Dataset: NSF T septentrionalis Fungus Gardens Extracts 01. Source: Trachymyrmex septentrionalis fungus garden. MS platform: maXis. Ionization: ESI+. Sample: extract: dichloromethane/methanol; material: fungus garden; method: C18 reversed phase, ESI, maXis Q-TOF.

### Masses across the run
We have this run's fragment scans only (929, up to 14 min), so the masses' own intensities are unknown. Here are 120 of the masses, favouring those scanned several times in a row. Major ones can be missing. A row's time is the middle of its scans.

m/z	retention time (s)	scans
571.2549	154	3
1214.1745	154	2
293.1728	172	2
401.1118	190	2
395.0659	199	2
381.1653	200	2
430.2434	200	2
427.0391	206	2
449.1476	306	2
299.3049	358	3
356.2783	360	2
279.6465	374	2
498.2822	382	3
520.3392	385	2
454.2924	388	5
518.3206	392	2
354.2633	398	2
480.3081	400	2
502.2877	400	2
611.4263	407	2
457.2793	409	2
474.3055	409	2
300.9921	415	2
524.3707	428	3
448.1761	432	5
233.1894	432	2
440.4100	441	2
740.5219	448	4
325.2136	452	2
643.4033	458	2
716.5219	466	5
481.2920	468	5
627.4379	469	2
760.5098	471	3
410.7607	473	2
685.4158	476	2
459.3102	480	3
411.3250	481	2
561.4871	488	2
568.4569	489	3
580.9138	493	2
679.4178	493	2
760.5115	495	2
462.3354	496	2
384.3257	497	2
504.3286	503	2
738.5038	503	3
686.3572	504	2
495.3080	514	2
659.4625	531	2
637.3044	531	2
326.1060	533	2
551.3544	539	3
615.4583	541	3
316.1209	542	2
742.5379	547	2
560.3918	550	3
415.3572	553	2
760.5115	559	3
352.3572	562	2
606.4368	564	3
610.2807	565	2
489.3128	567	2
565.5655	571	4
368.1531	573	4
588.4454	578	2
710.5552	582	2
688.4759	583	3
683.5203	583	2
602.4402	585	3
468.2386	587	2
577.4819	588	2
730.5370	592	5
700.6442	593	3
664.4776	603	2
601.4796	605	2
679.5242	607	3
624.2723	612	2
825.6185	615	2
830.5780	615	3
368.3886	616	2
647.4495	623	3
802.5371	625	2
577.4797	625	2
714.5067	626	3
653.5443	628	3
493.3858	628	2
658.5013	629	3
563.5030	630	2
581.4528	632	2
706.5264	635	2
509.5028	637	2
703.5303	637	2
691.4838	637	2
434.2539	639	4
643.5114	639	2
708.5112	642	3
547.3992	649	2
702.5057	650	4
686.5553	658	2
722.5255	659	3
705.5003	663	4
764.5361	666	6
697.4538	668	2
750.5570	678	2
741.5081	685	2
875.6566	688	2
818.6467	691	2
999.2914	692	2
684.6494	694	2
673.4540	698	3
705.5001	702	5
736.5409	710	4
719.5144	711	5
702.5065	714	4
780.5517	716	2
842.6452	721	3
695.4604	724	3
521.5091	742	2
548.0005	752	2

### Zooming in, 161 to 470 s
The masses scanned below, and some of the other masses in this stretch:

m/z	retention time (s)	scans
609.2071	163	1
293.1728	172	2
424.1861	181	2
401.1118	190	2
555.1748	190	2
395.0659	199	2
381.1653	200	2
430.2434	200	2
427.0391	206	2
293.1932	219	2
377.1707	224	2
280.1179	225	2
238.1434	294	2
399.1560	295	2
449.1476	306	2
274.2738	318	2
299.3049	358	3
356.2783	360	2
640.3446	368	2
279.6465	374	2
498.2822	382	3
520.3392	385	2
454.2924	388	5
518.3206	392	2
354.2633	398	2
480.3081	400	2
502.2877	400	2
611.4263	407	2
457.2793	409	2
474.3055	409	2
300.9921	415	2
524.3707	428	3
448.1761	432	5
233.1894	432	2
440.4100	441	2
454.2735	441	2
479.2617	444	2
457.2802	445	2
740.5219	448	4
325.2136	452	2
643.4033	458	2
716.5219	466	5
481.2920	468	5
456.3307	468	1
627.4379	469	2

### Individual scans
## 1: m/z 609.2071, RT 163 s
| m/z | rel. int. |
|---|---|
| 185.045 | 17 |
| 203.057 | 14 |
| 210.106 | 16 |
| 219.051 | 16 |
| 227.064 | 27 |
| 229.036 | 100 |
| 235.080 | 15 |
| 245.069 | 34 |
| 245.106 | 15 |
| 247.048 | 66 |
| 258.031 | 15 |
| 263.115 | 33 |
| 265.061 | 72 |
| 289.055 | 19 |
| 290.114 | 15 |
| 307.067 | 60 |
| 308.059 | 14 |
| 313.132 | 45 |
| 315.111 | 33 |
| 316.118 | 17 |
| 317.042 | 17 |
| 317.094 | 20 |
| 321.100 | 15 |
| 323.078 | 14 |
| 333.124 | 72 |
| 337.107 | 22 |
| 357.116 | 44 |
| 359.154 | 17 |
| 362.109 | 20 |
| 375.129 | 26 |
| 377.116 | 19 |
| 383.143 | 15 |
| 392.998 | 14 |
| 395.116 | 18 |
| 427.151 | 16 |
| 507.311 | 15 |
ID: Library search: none. Candidate ion formulas, none certain: C31H33N2O11+, score 0.19.

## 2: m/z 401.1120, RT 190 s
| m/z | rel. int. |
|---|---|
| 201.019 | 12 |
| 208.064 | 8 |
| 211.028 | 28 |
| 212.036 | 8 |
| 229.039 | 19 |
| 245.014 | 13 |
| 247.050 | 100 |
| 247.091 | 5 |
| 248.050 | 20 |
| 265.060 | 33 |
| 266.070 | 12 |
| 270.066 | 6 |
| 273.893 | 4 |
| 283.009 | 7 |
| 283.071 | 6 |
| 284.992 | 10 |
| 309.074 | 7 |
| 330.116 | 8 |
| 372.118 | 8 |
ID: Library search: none. Candidate ion formulas, none certain: C15H21N4O7S+, score 0.34.

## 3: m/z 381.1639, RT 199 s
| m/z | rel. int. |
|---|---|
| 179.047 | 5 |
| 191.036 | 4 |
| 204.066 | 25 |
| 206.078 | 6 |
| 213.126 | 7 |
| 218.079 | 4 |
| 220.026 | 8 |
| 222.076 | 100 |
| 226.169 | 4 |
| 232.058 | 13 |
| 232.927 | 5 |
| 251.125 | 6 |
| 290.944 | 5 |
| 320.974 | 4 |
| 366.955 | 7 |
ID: Likely formula C18H24N2O7 ([M+H]+, ion C18H25N2O7+). A better scan would help confirm this.
Fragment ions: m/z 232.058 C9H12O7+• | m/z 222.076 C11H12NO4+ (C7H13NO3 lost) | m/z 213.126 C15H17O+ (C3H8N2O6 lost) | m/z 204.066 C11H10NO3+ (C7H15NO4 lost)

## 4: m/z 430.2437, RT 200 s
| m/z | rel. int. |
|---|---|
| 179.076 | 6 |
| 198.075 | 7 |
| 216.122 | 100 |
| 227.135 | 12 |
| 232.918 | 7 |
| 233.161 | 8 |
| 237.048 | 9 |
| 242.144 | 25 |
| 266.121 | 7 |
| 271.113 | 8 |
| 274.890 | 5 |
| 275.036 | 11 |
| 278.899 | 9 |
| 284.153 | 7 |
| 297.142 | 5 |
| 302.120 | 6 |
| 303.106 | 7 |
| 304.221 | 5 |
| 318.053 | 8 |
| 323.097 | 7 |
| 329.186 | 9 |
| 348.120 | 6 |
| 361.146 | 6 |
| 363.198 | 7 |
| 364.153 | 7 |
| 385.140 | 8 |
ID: Tentatively COC(=O)CCC(=O)OCCN1C(C)(C)CC(OC(=O)CCC(=O)OC)CC1(C)C (C21H35NO8, [M+H]+). A better scan would help confirm this.
Fragment ions: m/z 303.106 C13H19O8+ (C8H17N lost) | m/z 216.122 C10H18NO4+
Possible structures for C21H35NO8 [M+H]+ (probability): COC(=O)CCC(=O)OCCN1C(C)(C)CC(OC(=O)CCC(=O)OC)CC1(C)C (0.61) | not listed (0.39)

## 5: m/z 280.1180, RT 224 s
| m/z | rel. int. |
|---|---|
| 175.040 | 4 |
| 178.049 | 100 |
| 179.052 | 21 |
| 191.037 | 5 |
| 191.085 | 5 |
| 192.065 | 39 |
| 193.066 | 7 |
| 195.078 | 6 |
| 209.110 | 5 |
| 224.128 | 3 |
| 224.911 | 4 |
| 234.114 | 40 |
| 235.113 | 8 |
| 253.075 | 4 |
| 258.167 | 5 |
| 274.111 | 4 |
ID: Likely formula C14H17NO5 ([M+H]+, ion C14H18NO5+). A better scan would help confirm this.
Fragment ions: m/z 192.065 C10H10NO3+ (C4H8O2 lost) | m/z 178.049 C9H8NO3+ (C5H10O2 lost)

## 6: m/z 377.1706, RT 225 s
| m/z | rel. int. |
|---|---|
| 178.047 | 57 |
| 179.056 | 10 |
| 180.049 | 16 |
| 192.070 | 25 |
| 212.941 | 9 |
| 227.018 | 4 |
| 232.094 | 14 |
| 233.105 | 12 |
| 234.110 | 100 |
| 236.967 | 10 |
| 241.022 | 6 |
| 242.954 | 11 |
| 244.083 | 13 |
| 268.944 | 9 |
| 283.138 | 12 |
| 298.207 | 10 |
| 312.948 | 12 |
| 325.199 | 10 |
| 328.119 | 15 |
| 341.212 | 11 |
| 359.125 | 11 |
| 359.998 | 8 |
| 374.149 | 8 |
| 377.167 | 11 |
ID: Likely formula C19H24N2O6 ([M+H]+, ion C19H25N2O6+). A better scan would help confirm this.
Fragment ions: m/z 377.167 precursor | m/z 328.119 C18H18NO5+ | m/z 233.105 C13H15NO3+• | m/z 179.056 C6H11O6+ (C13H14N2 lost)
Possible structures for C19H24N2O6 [M+H]+ (probability): CC(C)CC(C(=O)N1CCCC1C(=O)O)N1Cc2c(O)cc(O)cc2C1=O (in silico) (0.13) | not listed (0.87)

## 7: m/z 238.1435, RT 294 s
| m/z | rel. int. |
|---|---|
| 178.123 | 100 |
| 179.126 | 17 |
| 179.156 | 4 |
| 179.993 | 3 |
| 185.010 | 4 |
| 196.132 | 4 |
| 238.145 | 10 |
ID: Composition C13H20NO3+; not identified further. A better scan would help confirm this.
Fragment ions: m/z 238.145 precursor | m/z 178.123 C11H16NO+ (C2H4O2 lost)

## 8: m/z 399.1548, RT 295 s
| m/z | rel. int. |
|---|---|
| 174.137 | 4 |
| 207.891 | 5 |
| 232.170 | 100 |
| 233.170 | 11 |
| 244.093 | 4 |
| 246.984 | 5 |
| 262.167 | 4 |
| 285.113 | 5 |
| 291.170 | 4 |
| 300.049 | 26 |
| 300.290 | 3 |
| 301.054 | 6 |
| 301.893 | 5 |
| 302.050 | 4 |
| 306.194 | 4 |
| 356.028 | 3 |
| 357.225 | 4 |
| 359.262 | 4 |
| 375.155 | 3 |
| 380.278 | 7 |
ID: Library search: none. Candidate ion formulas, none certain: C21H23N2O6+, score 0.55. The first would be C21H22N2O6 as [M+H]+. Assuming C21H23N2O6+: fragments: 300.049 C15H10NO6+, 285.113 C17H17O4+.

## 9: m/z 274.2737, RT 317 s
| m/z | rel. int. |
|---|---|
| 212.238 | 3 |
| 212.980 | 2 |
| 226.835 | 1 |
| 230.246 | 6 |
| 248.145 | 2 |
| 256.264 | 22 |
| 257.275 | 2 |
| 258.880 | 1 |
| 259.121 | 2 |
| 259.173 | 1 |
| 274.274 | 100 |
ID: Tentative composition C16H36NO2+. A better scan would help confirm this.
Fragment ions: m/z 274.274 precursor | m/z 256.264 C16H34NO+ (H2O lost)

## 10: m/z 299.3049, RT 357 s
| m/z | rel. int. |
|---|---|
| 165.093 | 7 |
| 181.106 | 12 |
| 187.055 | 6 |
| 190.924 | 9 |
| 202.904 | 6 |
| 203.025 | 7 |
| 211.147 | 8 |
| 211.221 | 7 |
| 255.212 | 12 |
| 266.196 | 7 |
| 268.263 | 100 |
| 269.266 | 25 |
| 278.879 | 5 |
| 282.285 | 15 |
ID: Likely formula C18H38N2O ([M+H]+, ion C18H39N2O+). A better scan would help confirm this.
Fragment ions: m/z 268.263 C17H34NO+ (CH5N lost)

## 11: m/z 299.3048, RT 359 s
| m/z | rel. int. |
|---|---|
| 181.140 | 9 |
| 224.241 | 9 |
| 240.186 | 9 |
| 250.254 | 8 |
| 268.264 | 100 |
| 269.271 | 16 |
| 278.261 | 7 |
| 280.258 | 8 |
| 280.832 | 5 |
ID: Likely formula C18H38N2O ([M+H]+, ion C18H39N2O+).
Fragment ions: m/z 268.264 C17H34NO+ (CH5N lost) | m/z 250.254 C17H32N+
Possible structures for C18H38N2O [M+H]+ (probability): N-[3-(methylamino)propyl]tetradecanamide, CCCCCCCCCCCCCC(=O)NCCCNC (0.20) | not listed (0.80)

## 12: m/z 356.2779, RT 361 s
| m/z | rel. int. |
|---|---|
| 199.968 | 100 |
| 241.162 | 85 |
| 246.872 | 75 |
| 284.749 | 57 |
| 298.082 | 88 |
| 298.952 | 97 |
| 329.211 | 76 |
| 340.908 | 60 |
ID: Tentative composition C20H38NO4+. A better scan would help confirm this. Much of the strong signal is not assigned to this ion.

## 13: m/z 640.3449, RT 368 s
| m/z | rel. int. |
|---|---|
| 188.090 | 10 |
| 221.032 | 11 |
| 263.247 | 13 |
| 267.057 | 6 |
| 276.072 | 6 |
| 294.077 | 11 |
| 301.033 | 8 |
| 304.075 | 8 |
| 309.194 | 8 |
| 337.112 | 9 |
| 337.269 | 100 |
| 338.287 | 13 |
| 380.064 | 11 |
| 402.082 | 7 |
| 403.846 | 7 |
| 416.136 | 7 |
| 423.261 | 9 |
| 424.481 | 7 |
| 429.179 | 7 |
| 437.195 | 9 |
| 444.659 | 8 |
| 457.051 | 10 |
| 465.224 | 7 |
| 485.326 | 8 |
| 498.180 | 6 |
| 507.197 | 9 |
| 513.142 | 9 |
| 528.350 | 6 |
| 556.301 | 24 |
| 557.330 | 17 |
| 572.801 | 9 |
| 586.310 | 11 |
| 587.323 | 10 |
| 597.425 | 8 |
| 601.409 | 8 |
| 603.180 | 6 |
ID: Tentative composition C29H55NO12P+. A better scan would help confirm this.

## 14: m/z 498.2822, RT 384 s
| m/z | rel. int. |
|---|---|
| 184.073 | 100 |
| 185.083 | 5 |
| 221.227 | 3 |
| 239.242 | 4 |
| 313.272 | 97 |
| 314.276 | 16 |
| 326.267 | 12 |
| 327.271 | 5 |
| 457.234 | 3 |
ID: A weak lead: LPS 16:0, C22H44NO9P, [M+H]+. A better scan would help confirm this.
Fragment ions: m/z 313.272 C19H37O3+ (C3H8NO6P lost) | m/z 184.073 C5H15NO4P+

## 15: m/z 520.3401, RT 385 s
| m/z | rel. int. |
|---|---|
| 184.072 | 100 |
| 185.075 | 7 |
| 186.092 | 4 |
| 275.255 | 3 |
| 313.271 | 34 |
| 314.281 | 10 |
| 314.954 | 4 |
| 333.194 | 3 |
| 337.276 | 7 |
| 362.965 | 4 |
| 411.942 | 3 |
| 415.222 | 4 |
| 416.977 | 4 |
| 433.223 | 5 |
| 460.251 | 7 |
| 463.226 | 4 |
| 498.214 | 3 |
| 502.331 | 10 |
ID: A weak lead: LPC 18:2, C26H50NO7P, [M+H]+.
Fragment ions: m/z 186.092 C12H12NO+ | m/z 184.072 C5H15NO4P+

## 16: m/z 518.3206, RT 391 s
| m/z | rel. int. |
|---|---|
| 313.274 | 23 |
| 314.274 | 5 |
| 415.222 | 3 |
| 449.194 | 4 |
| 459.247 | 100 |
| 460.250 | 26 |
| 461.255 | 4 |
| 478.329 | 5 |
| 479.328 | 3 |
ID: A weak lead: LPC 16:0, C24H50NO7P, [M+Na]+.
Fragment ions: m/z 459.247 C21H41NaO7P+ (C3H9N lost) | m/z 313.274 C19H37O3+

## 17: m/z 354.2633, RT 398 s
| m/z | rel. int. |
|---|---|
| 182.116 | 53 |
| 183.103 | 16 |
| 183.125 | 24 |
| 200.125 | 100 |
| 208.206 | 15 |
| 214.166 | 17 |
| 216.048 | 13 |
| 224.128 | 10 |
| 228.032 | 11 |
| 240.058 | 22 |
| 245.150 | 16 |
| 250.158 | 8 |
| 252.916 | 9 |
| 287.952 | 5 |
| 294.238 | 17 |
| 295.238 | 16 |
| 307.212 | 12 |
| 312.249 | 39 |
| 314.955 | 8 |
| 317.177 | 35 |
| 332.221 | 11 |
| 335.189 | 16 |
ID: Tentative composition C20H36NO4+. Much of the strong signal is not assigned to this ion.

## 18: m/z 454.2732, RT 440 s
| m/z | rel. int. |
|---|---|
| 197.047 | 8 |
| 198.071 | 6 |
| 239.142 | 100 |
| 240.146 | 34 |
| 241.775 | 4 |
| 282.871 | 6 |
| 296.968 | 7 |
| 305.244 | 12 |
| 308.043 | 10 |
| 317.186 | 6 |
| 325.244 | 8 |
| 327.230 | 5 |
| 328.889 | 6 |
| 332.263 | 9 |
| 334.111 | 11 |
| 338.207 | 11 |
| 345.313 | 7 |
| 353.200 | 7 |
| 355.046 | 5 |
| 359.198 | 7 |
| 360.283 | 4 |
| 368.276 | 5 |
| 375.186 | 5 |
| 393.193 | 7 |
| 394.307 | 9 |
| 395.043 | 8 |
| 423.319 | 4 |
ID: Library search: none. Candidate ion formulas, none certain: C23H40N3O4S+, score 0.26.

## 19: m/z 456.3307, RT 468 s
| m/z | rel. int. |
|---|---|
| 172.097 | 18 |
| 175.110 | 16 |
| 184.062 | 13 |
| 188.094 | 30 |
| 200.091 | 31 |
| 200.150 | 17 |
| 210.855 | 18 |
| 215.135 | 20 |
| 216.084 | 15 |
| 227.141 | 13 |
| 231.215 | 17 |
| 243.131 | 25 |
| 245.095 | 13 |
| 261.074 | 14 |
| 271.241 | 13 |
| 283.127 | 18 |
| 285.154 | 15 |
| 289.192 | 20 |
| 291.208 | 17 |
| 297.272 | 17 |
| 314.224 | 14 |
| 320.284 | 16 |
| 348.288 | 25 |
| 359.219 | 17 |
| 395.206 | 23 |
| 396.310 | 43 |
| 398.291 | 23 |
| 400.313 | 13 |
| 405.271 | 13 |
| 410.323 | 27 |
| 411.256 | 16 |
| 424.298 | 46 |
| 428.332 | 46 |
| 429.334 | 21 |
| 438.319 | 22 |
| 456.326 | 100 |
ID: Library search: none. No formula scored well. Precursor loses H2O to 438.319, C2H4O2 to 396.310.

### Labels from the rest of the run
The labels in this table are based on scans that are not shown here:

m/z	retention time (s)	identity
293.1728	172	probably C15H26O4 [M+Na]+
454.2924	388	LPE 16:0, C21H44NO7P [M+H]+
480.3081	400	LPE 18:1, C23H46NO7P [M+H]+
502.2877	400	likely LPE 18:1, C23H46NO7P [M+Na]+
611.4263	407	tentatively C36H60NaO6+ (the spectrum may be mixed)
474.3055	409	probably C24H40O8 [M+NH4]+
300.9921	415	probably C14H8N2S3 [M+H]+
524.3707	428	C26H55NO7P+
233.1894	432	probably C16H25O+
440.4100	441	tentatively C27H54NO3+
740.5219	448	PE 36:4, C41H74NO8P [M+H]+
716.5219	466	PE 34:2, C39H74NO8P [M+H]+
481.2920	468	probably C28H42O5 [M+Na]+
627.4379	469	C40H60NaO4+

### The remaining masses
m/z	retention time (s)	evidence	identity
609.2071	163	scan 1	unlabelled
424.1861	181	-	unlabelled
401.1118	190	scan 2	unlabelled
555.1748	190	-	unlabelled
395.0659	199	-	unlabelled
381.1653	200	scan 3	probably C18H24N2O7 [M+H]+
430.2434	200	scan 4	tentatively COC(=O)CCC(=O)OCCN1C(C)(C)CC(OC(=O)CCC(=O)OC)CC1(C)C, C21H35NO8 [M+H]+, usually a lab contaminant
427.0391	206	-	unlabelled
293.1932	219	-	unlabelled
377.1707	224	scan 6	probably C19H24N2O6 [M+H]+
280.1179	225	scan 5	probably C14H17NO5 [M+H]+
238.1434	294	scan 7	probably C13H20NO3+
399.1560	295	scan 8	unlabelled
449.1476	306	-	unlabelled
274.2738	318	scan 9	tentatively C16H36NO2+
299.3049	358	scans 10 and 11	probably C18H38N2O [M+H]+
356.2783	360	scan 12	tentatively C20H38NO4+ (the spectrum may be mixed)
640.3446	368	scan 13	tentatively C29H55NO12P+
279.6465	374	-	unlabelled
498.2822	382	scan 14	tentatively LPS 16:0, C22H44NO9P [M+H]+
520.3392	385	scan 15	tentatively LPC 18:2, C26H50NO7P [M+H]+
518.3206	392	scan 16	tentatively LPC 16:0, C24H50NO7P [M+Na]+
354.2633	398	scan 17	tentatively C20H36NO4+ (the spectrum may be mixed)
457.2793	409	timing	probably [M+H]+ of the molecule that gives 474.3055 (C24H40O8)
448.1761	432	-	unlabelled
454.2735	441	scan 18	unlabelled
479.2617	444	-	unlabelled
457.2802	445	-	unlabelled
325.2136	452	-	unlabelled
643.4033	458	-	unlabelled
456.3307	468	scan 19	unlabelled

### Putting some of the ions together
- At 409 s, 2 masses probably come from one molecule, C24H40O8: 474.3055 [M+NH4]+ and 457.2793 [M+H]+.